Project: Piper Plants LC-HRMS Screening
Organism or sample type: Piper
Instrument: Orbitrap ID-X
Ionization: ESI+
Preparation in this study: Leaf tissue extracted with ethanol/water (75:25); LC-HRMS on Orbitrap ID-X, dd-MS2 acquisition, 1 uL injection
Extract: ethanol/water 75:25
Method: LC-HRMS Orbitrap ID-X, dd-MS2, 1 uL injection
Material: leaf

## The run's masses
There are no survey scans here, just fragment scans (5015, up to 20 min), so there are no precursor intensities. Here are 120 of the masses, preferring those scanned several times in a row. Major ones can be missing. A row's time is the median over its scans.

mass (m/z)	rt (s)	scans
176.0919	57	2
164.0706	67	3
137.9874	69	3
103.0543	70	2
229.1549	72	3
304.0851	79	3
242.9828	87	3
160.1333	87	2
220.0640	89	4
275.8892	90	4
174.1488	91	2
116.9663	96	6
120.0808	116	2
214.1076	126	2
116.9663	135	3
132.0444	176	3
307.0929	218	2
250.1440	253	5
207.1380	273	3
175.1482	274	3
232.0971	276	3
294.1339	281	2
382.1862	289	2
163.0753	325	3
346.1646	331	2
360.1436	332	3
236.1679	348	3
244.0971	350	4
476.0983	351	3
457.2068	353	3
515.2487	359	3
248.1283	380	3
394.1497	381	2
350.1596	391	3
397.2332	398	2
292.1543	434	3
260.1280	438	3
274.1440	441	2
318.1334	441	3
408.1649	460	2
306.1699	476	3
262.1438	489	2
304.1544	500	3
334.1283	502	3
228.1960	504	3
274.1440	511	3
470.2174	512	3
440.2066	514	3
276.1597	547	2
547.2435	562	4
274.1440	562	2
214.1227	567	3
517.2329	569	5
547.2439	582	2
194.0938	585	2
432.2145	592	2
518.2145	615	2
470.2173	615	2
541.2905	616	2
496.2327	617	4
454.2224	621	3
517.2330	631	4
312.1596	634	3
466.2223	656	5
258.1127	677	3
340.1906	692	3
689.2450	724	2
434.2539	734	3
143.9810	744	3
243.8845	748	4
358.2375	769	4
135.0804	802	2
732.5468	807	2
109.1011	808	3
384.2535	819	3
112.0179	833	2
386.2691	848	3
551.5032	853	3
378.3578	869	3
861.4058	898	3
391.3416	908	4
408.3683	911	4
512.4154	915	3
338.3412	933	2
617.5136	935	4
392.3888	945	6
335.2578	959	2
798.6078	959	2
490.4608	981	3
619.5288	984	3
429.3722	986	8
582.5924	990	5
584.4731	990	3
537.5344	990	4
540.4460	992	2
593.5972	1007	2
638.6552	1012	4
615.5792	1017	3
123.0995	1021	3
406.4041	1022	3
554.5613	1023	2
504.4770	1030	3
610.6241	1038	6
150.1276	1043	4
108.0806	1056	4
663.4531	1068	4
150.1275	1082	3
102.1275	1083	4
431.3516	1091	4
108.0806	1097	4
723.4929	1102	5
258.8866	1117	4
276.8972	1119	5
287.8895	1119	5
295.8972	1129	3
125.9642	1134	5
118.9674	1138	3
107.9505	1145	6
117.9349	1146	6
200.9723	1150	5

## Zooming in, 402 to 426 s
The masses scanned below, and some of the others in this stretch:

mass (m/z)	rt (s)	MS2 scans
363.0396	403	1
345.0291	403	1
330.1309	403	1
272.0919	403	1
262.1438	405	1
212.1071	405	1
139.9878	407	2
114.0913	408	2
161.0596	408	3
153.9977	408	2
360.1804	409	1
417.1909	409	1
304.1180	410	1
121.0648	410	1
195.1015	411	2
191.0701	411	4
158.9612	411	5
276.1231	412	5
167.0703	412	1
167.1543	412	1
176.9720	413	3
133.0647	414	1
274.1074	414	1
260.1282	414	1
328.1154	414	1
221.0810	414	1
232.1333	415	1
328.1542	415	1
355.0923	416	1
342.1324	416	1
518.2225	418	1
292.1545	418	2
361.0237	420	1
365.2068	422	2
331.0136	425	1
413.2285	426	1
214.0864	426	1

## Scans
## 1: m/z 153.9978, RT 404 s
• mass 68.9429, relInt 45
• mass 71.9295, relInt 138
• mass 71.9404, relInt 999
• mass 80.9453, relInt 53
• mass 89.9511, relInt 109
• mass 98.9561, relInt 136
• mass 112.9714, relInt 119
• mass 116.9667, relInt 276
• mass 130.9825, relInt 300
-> Reads as inorganic or metal-containing ion. (p = 0.80)

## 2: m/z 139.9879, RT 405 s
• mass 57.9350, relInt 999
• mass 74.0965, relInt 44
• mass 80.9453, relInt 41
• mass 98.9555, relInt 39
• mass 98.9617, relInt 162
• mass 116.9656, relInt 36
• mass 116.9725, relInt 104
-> Reads as inorganic or metal-containing ion. (p = 0.80)

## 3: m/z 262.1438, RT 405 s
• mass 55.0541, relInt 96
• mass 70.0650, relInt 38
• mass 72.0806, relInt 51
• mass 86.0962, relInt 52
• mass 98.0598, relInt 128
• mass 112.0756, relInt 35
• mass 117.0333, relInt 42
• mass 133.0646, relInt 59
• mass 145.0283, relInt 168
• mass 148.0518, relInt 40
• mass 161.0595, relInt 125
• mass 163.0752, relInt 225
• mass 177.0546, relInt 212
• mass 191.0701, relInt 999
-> Level 3: related to the [M+H]+ ion of Piperlotine A, COc1ccc(C=CC(=O)N2CCCC2)cc1, with +CH2O (+30.0106 Da). So [M+H]+ of C15H19NO3. The scaffold is a hypothesis.

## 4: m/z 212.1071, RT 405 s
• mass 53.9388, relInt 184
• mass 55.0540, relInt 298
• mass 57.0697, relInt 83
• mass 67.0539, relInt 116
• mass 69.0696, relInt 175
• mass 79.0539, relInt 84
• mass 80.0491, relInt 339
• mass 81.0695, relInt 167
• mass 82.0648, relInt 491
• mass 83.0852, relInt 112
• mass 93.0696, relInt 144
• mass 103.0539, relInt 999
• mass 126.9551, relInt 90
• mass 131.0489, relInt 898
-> Composition C14H14NO+; not identified further. (p = 0.99)

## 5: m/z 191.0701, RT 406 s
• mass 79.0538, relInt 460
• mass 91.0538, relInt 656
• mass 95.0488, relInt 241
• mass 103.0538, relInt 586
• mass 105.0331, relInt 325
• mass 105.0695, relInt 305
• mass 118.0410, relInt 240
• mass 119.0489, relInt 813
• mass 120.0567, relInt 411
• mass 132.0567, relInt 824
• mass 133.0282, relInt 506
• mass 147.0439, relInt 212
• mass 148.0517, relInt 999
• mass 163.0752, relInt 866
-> Composition C11H11O3+; not identified further. (p = 1.00)

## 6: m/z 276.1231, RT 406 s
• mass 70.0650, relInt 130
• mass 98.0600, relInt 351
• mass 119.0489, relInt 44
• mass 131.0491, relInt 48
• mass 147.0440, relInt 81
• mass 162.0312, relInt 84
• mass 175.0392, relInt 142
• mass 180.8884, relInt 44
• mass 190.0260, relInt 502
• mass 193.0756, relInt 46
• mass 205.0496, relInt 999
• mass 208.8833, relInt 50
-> C15H18NO4+; most likely C15H17NO4 as [M+H]+. No structure assigned. (p = 0.99).
Candidates for C15H17NO4 [M+H]+, with the chance of each: COc1cc2c(cc1C=CC(=O)N1CCCC1)OCO2, p=49%; COc1cc(C=CC(=O)N2CCCC2)cc2c1OCO2, p=5%; none of these, p=46%

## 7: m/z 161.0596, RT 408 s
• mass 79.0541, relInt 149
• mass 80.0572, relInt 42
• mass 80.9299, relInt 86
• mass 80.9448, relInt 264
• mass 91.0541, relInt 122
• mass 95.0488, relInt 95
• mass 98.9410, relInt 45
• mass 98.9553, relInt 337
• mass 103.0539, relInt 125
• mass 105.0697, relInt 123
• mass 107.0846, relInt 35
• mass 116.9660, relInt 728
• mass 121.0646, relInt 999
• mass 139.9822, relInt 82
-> Composition C10H9O2+; not identified further. (p = 0.95)

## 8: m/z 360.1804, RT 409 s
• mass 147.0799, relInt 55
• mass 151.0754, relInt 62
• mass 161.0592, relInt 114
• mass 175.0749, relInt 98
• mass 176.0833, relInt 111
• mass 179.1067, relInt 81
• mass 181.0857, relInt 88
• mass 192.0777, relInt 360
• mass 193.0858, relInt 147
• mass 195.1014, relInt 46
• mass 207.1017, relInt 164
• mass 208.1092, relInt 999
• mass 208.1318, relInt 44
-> Best ion formula, uncertain: C20H26NO5+. (p = 0.65)

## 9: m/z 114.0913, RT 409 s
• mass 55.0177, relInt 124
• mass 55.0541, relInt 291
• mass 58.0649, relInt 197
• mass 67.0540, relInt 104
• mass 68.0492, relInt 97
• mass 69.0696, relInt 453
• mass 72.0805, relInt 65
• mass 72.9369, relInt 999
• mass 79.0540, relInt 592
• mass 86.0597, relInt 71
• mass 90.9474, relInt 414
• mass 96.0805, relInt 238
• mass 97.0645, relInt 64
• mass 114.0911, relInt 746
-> C6H12NO+; most likely C6H11NO as [M+H]+. No structure assigned. (p = 0.79).
Candidates, with the chance of each: Caprolactam, OC1=NCCCCC1 as [M+H]+, p=12%; Aminocaproic acid, NCCCCCC(=O)O as [M+H-H2O]+, p=4%; Leucine, CC(C)CC(N)C(=O)O as [M+H-H2O]+, p=4%; 3-iminohexan-2-one, CCCC(=N)C(C)=O as [M+H]+, p=3%; none of these, p=77%

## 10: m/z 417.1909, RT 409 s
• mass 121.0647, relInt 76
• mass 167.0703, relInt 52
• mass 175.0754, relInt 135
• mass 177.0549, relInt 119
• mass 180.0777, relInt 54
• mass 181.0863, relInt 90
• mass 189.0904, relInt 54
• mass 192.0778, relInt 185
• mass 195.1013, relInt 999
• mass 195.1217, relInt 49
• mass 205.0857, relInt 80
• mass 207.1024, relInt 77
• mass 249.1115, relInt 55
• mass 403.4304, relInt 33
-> C23H29O7+; most likely C23H28O7 as [M+H]+. No structure assigned. (p = 0.70).
Candidates for C23H28O7 [M+H]+, with the chance of each: C=CCOc1c(OC)cc2c(c1OC)OC(C)C2c1cc(OC)c(OC)c(OC)c1, p=8%; C=CCOc1c(OC)cc2c(c1OC)OC(c1cc(OC)c(OC)c(OC)c1)C2C, p=6%; none of these, p=86%

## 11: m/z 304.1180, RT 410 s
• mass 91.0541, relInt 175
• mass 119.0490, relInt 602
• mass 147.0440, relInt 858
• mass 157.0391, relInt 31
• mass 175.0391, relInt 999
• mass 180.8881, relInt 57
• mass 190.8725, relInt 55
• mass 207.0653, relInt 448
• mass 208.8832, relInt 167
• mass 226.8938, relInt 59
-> Composition C16H18NO5+; not identified further. (p = 1.00)

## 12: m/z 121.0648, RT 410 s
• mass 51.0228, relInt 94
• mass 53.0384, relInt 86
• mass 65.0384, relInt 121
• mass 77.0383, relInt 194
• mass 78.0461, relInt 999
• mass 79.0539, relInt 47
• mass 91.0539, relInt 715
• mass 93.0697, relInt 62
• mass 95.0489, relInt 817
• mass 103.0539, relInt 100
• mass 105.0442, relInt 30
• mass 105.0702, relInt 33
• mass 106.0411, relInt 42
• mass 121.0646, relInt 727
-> Composition C8H9O+; not identified further. (p = 1.00)

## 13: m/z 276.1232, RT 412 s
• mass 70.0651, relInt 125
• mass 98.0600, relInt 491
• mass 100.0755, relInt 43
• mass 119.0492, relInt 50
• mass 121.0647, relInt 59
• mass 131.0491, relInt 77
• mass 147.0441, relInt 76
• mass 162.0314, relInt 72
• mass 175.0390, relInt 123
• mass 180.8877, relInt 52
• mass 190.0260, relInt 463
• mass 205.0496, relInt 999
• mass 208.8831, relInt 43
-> C15H18NO4+; most likely C15H17NO4 as [M+H]+. No structure assigned. (p = 0.99).
Candidates for C15H17NO4 [M+H]+, with the chance of each: COc1cc2c(cc1C=CC(=O)N1CCCC1)OCO2, p=49%; COc1cc(C=CC(=O)N2CCCC2)cc2c1OCO2, p=5%; none of these, p=46%

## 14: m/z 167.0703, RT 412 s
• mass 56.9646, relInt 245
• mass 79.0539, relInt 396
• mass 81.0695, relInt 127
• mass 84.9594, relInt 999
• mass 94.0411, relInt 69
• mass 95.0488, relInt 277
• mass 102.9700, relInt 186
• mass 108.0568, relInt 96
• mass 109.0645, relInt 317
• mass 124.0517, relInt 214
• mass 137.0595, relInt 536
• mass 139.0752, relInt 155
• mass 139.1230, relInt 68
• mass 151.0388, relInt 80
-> Composition C9H11O3+; not identified further. This scan alone may not settle the call. (p = 0.98).
Candidates, with the chance of each: 2,4-Dimethoxybenzaldehyde, COc1ccc(C=O)c(OC)c1 as [M+H]+, p=31%; 2-(hydroxymethyl)-3,5-dimethoxyphenol, COc1cc(O)c(CO)c(OC)c1 as [M+H-H2O]+, p=8%; 4-(hydroxymethyl)-3,5-dimethoxyphenol, COc1cc(O)cc(OC)c1CO as [M+H-H2O]+, p=5%; none of these, p=56%

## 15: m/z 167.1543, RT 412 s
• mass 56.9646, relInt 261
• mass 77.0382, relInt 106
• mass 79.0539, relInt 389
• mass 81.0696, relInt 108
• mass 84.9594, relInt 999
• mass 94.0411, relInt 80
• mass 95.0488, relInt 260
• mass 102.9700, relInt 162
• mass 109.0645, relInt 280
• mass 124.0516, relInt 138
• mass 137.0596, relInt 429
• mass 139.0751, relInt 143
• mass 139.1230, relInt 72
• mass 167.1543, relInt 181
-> Best ion formula, uncertain: C10H19N2+. The call may need more than this one scan. Some main peaks are unassigned, so the spectrum may be mixed.

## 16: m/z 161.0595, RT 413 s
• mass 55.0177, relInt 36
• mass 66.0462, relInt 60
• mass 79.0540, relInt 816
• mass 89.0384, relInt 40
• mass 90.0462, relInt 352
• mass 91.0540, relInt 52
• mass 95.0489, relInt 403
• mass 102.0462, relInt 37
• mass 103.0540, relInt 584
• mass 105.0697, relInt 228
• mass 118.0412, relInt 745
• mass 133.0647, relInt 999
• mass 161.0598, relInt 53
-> Composition C10H9O2+; not identified further. (p = 0.99)

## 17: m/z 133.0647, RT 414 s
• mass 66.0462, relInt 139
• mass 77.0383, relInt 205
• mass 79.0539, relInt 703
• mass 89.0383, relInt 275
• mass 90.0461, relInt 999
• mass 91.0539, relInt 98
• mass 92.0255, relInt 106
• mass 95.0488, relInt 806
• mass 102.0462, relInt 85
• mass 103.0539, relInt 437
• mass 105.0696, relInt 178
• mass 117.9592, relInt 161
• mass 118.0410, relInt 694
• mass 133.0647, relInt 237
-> Composition C9H9O+; not identified further. May be an in-source fragment. (p = 1.00)

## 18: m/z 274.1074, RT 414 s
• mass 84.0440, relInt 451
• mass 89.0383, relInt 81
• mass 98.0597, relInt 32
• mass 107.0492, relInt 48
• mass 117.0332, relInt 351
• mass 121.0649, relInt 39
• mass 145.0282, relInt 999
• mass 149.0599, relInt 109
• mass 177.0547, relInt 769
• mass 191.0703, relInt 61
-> Composition C15H16NO4+; not identified further. (p = 0.98).
Candidates for C15H17NO5 [M+H-H2O]+, with the chance of each: COc1cc(C=CC(=O)O)ccc1OC(=O)C1CCCN1, p=27%; COc1cc(C=CC(=O)N2CCCC2C(=O)O)ccc1O, p=18%; none of these, p=55%

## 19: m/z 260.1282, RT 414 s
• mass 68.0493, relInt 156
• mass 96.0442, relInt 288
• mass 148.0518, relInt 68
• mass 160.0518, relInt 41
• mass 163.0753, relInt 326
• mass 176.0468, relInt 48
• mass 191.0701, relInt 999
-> C15H18NO3+; most likely C15H17NO3 as [M+H]+. No structure assigned. (p = 0.97).
Candidates for C15H17NO3 [M+H]+, with the chance of each: COc1ccc(C=CC(=O)N2CC=CC2)cc1OC (in silico), p=12%; none of these, p=88%

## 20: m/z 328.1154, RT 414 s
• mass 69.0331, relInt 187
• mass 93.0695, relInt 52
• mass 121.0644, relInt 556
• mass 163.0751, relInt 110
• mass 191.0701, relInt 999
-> Best ion formula, uncertain: C16H19NNaO5+. This ion alone may not settle the call. (p = 0.75)

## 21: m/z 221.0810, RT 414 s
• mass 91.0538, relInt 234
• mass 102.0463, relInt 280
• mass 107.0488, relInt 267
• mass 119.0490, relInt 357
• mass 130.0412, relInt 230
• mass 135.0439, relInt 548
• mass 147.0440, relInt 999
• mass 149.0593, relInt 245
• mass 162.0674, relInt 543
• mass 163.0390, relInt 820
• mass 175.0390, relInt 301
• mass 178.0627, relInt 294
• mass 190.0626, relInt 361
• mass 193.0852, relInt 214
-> Composition C12H13O4+; not identified further. (p = 1.00)

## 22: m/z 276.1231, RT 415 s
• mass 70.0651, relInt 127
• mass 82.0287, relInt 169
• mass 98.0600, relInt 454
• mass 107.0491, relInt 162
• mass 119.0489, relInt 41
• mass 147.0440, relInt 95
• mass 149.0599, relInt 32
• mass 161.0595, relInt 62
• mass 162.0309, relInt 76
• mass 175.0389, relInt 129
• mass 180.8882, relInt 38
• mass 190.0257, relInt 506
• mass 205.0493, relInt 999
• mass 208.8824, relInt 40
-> Composition C15H18NO4+; not identified further. (p = 1.00)

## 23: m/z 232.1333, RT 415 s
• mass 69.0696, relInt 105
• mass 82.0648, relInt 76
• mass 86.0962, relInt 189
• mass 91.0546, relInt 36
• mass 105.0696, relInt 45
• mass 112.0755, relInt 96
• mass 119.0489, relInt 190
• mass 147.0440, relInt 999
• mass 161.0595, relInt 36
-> Tentatively 3-(4-hydroxyphenyl)-1-piperidin-1-ylprop-2-en-1-one, O=C(C=Cc1ccc(O)cc1)N1CCCCC1 (C14H17NO2, [M+H]+). (p = 0.56).
Candidates for C14H17NO2 [M+H]+, with the chance of each: 3-(4-hydroxyphenyl)-1-piperidin-1-ylprop-2-en-1-one, O=C(C=Cc1ccc(O)cc1)N1CCCCC1, p=56%; none of these, p=44%

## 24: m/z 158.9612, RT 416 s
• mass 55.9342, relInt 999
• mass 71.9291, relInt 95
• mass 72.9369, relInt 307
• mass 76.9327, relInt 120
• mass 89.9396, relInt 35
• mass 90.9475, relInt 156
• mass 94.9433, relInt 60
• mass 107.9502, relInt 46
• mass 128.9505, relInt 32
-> Reads as inorganic or metal-containing ion. (p = 0.80)

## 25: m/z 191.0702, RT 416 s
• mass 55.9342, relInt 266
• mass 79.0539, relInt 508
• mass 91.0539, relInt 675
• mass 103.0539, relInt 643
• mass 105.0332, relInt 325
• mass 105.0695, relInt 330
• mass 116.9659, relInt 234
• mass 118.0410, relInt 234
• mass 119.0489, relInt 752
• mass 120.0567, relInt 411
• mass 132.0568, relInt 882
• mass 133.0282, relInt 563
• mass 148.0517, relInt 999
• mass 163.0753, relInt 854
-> Composition C11H11O3+; not identified further. (p = 1.00) Likely class: Cinnamic acids and derivatives. May be an in-source fragment.

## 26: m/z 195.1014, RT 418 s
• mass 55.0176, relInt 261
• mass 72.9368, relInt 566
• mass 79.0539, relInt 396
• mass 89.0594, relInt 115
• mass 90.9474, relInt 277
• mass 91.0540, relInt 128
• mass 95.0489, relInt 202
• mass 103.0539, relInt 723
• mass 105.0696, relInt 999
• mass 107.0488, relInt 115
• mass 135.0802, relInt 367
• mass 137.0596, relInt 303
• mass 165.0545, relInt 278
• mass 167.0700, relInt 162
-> C11H15O3+; most likely C11H14O3 as [M+H]+. No structure assigned. (p = 0.92)

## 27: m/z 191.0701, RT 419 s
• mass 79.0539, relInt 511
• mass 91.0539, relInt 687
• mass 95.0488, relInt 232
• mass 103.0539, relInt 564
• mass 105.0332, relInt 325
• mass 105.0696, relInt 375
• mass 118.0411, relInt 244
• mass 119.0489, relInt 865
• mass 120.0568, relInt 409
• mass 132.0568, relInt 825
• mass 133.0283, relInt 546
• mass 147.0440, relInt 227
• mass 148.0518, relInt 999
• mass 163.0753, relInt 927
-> Composition C11H11O3+; not identified further. (p = 1.00)

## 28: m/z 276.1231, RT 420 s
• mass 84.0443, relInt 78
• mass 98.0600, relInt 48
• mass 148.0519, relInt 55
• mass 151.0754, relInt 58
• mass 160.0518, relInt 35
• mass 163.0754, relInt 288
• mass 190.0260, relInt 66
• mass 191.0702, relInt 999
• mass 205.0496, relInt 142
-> Composition C15H18NO4+; not identified further. (p = 1.00)

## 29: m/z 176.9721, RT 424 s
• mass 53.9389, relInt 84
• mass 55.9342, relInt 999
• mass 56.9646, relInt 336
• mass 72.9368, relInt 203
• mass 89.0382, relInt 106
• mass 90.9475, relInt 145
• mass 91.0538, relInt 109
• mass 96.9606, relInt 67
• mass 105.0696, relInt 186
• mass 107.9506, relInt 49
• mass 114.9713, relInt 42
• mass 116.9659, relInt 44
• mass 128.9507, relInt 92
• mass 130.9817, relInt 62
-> Reads as inorganic or metal-containing ion. (p = 0.80)

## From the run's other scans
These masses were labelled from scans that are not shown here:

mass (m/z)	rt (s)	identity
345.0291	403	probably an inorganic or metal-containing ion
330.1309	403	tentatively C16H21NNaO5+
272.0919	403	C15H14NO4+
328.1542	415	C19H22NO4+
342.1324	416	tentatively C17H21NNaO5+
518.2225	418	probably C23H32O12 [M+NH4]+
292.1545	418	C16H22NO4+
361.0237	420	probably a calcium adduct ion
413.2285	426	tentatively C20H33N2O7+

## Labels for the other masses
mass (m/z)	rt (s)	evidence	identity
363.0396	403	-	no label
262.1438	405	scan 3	probably C15H19NO3 [M+H]+
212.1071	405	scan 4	C14H14NO+
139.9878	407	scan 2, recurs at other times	probably an inorganic or metal-containing ion (perhaps background, or a peak's tail)
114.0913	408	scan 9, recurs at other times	probably C6H11NO [M+H]+ (perhaps background, or a peak's tail)
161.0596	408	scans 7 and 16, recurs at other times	C10H9O2+ (perhaps background, or a peak's tail)
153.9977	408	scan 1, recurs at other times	probably an inorganic or metal-containing ion (perhaps background, or a peak's tail)
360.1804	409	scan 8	tentatively C20H26NO5+
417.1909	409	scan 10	probably C23H28O7 [M+H]+
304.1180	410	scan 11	C16H18NO5+
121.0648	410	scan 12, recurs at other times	C8H9O+ (perhaps background, or a peak's tail)
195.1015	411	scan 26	probably C11H14O3 [M+H]+
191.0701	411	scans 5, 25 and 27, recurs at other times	C11H11O3+ (perhaps background, or a peak's tail)
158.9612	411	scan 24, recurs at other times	probably an inorganic or metal-containing ion (perhaps background, or a peak's tail)
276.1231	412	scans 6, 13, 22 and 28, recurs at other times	probably C15H17NO4 [M+H]+ (perhaps background, or a peak's tail)
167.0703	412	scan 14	probably C9H11O3+
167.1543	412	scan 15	tentatively C10H19N2+ (the spectrum may be mixed)
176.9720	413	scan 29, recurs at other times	probably an inorganic or metal-containing ion (perhaps background, or a peak's tail)
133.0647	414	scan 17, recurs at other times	C9H9O+ (perhaps background, or a peak's tail)
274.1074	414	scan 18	C15H16NO4+
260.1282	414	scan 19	probably C15H17NO3 [M+H]+
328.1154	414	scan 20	tentatively C16H19NNaO5+
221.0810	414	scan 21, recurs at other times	C12H13O4+ (perhaps background, or a peak's tail)
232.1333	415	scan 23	tentatively 3-(4-hydroxyphenyl)-1-piperidin-1-ylprop-2-en-1-one, C14H17NO2 [M+H]+
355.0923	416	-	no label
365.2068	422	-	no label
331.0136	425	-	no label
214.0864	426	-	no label